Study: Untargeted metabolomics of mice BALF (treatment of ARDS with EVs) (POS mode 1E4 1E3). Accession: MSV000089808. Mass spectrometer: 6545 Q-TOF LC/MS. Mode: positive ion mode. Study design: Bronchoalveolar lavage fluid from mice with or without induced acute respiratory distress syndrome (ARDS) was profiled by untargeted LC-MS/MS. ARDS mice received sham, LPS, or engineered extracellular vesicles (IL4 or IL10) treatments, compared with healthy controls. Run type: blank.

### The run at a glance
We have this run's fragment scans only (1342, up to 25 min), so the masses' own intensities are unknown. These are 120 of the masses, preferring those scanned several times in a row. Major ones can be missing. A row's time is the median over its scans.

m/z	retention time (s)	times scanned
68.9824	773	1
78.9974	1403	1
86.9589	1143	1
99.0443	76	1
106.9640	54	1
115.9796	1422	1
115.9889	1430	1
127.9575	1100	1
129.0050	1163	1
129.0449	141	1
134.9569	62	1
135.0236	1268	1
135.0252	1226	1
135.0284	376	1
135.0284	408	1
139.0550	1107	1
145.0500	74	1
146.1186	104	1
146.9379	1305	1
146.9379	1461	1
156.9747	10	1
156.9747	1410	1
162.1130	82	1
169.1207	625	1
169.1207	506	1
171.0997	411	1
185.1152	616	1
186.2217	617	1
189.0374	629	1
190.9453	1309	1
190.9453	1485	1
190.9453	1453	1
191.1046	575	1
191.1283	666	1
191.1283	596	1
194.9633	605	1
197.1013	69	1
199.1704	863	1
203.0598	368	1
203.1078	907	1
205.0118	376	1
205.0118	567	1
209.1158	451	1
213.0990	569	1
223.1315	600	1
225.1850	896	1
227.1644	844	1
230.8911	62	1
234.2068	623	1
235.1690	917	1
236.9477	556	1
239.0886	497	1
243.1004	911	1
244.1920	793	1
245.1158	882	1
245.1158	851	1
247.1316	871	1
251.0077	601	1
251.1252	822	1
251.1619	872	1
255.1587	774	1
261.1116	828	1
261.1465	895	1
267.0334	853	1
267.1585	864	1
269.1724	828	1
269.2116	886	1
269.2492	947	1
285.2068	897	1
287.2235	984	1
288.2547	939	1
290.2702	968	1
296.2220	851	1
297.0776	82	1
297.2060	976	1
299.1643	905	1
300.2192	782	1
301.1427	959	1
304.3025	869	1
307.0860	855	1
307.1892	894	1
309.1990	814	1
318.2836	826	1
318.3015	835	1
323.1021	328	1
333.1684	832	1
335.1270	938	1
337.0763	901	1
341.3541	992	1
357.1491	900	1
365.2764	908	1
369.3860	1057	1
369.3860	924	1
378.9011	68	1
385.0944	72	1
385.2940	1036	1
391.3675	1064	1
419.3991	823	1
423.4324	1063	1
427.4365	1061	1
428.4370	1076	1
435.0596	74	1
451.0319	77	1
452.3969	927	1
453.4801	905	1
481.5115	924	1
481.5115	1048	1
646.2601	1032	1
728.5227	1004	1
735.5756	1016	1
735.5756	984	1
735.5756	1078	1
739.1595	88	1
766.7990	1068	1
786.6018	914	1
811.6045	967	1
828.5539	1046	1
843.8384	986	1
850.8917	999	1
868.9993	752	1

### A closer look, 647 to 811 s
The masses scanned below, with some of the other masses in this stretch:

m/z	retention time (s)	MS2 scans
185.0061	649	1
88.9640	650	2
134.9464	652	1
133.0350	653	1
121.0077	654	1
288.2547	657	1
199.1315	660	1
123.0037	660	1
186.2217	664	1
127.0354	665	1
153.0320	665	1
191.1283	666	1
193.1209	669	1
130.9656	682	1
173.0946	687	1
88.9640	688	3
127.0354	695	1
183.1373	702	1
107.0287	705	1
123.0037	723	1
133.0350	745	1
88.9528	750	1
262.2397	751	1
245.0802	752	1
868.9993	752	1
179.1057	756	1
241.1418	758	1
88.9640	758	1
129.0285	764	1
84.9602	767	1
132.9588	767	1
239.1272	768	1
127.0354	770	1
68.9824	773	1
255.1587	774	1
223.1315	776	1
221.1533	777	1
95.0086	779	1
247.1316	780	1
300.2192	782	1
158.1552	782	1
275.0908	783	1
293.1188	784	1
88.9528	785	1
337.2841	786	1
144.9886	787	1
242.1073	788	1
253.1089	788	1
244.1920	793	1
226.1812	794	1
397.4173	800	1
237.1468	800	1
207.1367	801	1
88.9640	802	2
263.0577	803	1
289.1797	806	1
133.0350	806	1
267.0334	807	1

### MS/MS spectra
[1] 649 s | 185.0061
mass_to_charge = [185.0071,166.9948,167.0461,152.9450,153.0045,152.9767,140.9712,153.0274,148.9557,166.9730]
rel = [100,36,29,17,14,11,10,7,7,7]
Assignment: Reads as inorganic or metal-containing ion. A better scan would help confirm this. Estimated probability 0.78.

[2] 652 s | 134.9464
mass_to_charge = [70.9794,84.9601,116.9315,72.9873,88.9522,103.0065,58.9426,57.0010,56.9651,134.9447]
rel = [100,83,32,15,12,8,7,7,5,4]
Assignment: Reads as inorganic or metal-containing ion. Estimated probability 0.80.

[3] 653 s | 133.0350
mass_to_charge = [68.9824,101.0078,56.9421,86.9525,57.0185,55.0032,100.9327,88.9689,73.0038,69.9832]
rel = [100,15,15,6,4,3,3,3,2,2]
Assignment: Probably not a sample metabolite as such: magnesium adduct ion, MgC3H9O4+. Estimated probability 0.74.

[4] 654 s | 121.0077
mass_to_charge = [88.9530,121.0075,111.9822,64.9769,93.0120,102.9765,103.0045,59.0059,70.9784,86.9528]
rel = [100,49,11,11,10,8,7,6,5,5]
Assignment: Reads as inorganic or metal-containing ion. A better scan would help confirm this. Estimated probability 0.78.

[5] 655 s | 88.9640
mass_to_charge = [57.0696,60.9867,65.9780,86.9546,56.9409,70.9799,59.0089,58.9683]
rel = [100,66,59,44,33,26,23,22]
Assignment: Reads as inorganic or metal-containing ion. Estimated probability 0.80.

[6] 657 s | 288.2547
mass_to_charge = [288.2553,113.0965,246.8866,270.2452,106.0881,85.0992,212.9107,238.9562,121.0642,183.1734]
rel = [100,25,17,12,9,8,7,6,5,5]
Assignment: Tentative composition C16H34NO3+.

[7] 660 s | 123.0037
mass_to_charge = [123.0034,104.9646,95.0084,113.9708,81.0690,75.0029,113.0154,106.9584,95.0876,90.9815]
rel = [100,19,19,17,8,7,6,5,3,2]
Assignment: Reads as inorganic or metal-containing ion. A better scan would help confirm this. Estimated probability 0.69.

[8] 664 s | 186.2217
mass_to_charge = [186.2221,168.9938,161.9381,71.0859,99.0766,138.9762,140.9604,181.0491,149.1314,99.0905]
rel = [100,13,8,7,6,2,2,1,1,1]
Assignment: Ion formula C12H28N+; adduct and structure open. A better scan would help confirm this.

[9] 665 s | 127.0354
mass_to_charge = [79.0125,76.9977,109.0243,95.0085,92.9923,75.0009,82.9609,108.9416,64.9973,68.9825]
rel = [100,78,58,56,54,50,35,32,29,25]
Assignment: Probably not a sample metabolite as such: magnesium adduct ion, MgC3H7N2O2+. Estimated probability 0.71.

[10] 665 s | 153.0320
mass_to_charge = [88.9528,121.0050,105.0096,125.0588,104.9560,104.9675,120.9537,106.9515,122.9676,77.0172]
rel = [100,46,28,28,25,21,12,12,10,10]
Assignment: Tentative composition C4H10O4P+. Much of the strong signal is not assigned to this ion.

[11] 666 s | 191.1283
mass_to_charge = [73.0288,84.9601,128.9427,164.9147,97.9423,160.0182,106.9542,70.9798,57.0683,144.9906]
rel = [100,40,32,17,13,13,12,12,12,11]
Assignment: C9H19O4+; most likely C9H18O4 as [M+H]+. No structure assigned. Much of the strong signal is not assigned to this ion.

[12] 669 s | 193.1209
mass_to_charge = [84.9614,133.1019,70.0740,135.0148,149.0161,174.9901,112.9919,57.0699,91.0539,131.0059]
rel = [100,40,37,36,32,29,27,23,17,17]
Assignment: Unknown.

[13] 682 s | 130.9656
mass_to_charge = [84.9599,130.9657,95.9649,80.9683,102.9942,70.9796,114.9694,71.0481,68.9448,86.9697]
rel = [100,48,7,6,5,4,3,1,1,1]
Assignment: Reads as inorganic or metal-containing ion. A better scan would help confirm this. Estimated probability 0.75.

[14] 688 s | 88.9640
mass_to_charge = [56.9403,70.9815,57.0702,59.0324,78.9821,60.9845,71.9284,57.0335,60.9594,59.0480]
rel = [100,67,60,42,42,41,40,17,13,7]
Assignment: Reads as inorganic or metal-containing ion. A better scan would help confirm this. Estimated probability 0.78.

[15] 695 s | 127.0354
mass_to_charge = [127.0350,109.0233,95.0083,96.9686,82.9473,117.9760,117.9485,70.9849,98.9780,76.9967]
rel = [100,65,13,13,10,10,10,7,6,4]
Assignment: Mass differences fit H2O to 109.0233, CH4O to 95.0083.

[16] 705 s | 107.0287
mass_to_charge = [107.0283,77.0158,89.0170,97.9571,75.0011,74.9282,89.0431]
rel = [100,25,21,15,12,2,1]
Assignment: Mass differences fit H2O to 89.0170, CH4O to 75.0011.

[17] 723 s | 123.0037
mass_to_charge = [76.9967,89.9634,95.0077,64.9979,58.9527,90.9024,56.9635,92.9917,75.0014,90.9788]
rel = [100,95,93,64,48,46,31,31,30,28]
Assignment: Reads as inorganic or metal-containing ion. A better scan would help confirm this. Estimated probability 0.77.

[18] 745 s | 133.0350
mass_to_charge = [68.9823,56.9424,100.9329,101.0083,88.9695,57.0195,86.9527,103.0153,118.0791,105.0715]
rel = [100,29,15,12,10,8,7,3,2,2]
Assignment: Probably not a sample metabolite as such: magnesium adduct ion, MgC3H9O4+. Estimated probability 0.74.

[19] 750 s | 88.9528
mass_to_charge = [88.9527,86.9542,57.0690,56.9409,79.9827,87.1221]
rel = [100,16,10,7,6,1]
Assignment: Reads as inorganic or metal-containing ion. Estimated probability 0.80.

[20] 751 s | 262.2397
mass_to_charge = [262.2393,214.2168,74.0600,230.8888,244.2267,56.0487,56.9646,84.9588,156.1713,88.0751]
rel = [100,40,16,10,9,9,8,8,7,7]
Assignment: Tentative composition C14H32NO3+. Estimated probability 0.64.
Peaks:
- 56.0487 C3H6N+
- 74.0600 C3H8NO+
- 88.0751 C4H10NO+
- 214.2168 C13H28NO+ (CH4O2 lost)
- 244.2267 C14H30NO2+ (H2O lost)
- 262.2393 C14H32NO3+ (precursor)

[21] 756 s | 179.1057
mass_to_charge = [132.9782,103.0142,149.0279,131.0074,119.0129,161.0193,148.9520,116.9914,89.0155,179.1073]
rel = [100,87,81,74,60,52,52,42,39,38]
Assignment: Ion formula C9H16NaO2+; adduct and structure open. Another ion of the same compound would help confirm this. Much of the strong signal is not assigned to this ion.

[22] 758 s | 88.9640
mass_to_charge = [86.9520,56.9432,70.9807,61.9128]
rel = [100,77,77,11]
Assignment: Reads as inorganic or metal-containing ion. A better scan would help confirm this. Estimated probability 0.72.

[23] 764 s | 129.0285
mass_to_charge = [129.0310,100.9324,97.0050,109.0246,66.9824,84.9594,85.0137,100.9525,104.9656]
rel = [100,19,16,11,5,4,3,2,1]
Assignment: Reads as inorganic or metal-containing ion. A better scan would help confirm this. Estimated probability 0.78.

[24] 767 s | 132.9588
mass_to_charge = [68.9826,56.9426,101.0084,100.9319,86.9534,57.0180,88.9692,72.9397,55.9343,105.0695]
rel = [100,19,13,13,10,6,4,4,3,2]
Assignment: Reads as inorganic or metal-containing ion. Estimated probability 0.80.

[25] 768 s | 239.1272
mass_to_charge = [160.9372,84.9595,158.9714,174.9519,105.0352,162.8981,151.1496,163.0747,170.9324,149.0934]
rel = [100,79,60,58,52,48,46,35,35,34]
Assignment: Not annotated.

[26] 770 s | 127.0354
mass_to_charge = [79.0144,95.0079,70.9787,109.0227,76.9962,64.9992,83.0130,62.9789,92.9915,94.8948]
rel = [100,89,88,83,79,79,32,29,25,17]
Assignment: Probably not a sample metabolite as such: magnesium adduct ion, MgC3H7N2O2+. Estimated probability 0.71.

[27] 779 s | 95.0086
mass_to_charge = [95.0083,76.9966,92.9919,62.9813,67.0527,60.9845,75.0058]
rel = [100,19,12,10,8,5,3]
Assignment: Mass differences fit H2O to 76.9966, CH4O to 62.9813.

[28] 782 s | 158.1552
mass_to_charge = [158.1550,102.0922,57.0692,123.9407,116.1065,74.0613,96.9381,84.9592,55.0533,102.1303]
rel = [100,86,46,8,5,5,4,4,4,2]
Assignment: C9H20NO+; most likely C9H19NO as [M+H]+. No structure assigned. A better scan would help confirm this. Estimated probability 0.80.
Candidates for C9H19NO [M+H]+, with the chance of each:
- N,N-dibutylformamide, CCCCN(C=O)CCCC 31%
- none of these 69%
Peaks:
- 55.0533 C4H7+
- 57.0692 C4H9+
- 74.0613 C3H8NO+ (C6H12 lost)
- 102.0922 C5H12NO+ (C4H8 lost)
- 116.1065 C6H14NO+ (C3H6 lost)
- 158.1550 C9H20NO+ (precursor)

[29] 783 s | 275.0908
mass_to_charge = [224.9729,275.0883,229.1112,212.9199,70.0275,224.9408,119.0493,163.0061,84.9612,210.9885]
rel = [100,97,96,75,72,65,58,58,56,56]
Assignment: Not annotated.

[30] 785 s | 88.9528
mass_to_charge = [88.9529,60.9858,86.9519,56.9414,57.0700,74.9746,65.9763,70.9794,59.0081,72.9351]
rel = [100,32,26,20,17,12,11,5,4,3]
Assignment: Reads as inorganic or metal-containing ion. Estimated probability 0.80.

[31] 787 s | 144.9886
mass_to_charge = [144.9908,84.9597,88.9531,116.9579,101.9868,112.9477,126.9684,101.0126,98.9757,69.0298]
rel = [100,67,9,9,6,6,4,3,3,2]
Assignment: Reads as inorganic or metal-containing ion. Estimated probability 0.80.

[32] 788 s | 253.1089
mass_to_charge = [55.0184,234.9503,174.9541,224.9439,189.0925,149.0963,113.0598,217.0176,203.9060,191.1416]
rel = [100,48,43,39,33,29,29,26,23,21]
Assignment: Mass differences fit CH2O2 + H2O to 189.0925.

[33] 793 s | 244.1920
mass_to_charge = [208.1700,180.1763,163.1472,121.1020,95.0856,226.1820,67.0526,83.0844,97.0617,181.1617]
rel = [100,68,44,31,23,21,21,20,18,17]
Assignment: C13H26NO3+; most likely C13H25NO3 as [M+H]+. No structure assigned. Estimated probability 0.99.
Candidates for C13H25NO3 [M+H]+, with the chance of each:
- 13-amino-13-oxotridecanoic acid, NC(=O)CCCCCCCCCCCC(=O)O (in silico) 19%
- none of these 81%
Peaks:
- 67.0526 C5H7+
- 83.0844 C6H11+
- 95.0856 C7H11+
- 121.1020 C9H13+
- 163.1472 C12H19+
- 180.1763 C12H22N+ (CH2O2 + H2O lost)
- 208.1700 C13H22NO+ (2 H2O lost)
- 226.1820 C13H24NO2+ (H2O lost)

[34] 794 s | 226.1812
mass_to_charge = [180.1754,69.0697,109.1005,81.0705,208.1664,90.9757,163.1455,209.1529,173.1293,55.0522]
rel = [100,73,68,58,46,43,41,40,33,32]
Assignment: Appears at about the same time as scan 33, and the two masses fit one molecule, C13H25NO3, as [M+H]+ there and [M+H-H2O]+ here. The ion is then C13H24NO2+.
Peaks:
- 69.0697 C5H9+
- 81.0705 C6H9+
- 109.1005 C8H13+
- 180.1754 C12H22N+ (CH2O2 lost)
- 209.1529 C13H21O2+ (NH3 lost)

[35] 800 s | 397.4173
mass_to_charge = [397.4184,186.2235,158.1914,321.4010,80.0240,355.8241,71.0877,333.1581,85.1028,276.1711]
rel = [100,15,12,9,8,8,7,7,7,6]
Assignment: Unassigned.

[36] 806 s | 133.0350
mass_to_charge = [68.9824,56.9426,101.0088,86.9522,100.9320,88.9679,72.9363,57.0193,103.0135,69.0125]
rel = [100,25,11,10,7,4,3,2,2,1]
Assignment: Probably not a sample metabolite as such: magnesium adduct ion, MgC3H9O4+. Estimated probability 0.74.

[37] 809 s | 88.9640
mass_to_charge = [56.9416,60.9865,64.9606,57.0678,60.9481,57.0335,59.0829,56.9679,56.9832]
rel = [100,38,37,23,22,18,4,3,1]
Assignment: Reads as inorganic or metal-containing ion. Estimated probability 0.80.

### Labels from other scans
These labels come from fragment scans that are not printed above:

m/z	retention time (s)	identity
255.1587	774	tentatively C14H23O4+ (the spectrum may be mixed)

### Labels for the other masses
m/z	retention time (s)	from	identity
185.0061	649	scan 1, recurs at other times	probably an inorganic or metal-containing ion (perhaps background, or a peak's tail)
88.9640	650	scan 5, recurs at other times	probably an inorganic or metal-containing ion (perhaps background, or a peak's tail)
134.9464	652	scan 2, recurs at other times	probably an inorganic or metal-containing ion (perhaps background, or a peak's tail)
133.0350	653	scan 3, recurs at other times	probably a magnesium adduct ion (perhaps background, or a peak's tail)
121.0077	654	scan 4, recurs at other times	probably an inorganic or metal-containing ion (perhaps background, or a peak's tail)
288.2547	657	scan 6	tentatively C16H34NO3+
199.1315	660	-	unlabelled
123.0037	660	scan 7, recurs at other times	probably an inorganic or metal-containing ion (perhaps background, or a peak's tail)
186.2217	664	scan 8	probably C12H28N+
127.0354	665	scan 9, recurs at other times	probably a magnesium adduct ion (perhaps background, or a peak's tail)
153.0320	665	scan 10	tentatively C4H10O4P+ (the spectrum may be mixed)
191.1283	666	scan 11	probably C9H18O4 [M+H]+ (the spectrum may be mixed)
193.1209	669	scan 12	unlabelled
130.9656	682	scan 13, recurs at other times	probably an inorganic or metal-containing ion (perhaps background, or a peak's tail)
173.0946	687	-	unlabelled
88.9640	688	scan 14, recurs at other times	probably an inorganic or metal-containing ion (perhaps background, or a peak's tail)
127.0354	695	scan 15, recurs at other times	unlabelled (perhaps background, or a peak's tail)
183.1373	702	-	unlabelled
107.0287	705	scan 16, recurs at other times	unlabelled (perhaps background, or a peak's tail)
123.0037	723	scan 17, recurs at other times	probably an inorganic or metal-containing ion (perhaps background, or a peak's tail)
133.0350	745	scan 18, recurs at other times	probably a magnesium adduct ion (perhaps background, or a peak's tail)
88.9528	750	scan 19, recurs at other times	probably an inorganic or metal-containing ion (perhaps background, or a peak's tail)
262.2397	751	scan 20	tentatively C14H32NO3+
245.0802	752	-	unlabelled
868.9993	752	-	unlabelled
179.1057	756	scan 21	probably C9H16NaO2+ (the spectrum may be mixed)
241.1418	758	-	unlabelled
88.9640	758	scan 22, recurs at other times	probably an inorganic or metal-containing ion (perhaps background, or a peak's tail)
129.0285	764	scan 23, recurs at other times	probably an inorganic or metal-containing ion (perhaps background, or a peak's tail)
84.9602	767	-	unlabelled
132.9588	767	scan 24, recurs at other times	probably an inorganic or metal-containing ion (perhaps background, or a peak's tail)
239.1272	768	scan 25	unlabelled
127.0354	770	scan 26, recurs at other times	probably a magnesium adduct ion (perhaps background, or a peak's tail)
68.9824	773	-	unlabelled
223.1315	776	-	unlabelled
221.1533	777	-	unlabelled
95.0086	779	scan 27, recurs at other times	unlabelled (perhaps background, or a peak's tail)
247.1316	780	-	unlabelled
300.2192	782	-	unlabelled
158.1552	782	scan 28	probably C9H19NO [M+H]+
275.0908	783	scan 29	unlabelled
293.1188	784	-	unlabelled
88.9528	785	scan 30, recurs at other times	probably an inorganic or metal-containing ion (perhaps background, or a peak's tail)
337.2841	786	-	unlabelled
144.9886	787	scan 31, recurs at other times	probably an inorganic or metal-containing ion (perhaps background, or a peak's tail)
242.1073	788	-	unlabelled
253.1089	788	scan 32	unlabelled
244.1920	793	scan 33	probably C13H25NO3 [M+H]+
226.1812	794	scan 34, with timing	probably [M+H-H2O]+ of the molecule that gives 244.1920 (C13H25NO3)
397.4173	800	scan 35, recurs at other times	unlabelled (perhaps background, or a peak's tail)
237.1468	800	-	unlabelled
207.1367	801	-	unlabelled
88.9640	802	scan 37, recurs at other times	probably an inorganic or metal-containing ion (perhaps background, or a peak's tail)
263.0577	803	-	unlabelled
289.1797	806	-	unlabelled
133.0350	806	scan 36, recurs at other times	probably a magnesium adduct ion (perhaps background, or a peak's tail)
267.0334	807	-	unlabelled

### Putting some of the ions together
- At 793 s, 2 masses probably come from one molecule, C13H25NO3: 244.1920 [M+H]+ and 226.1812 [M+H-H2O]+.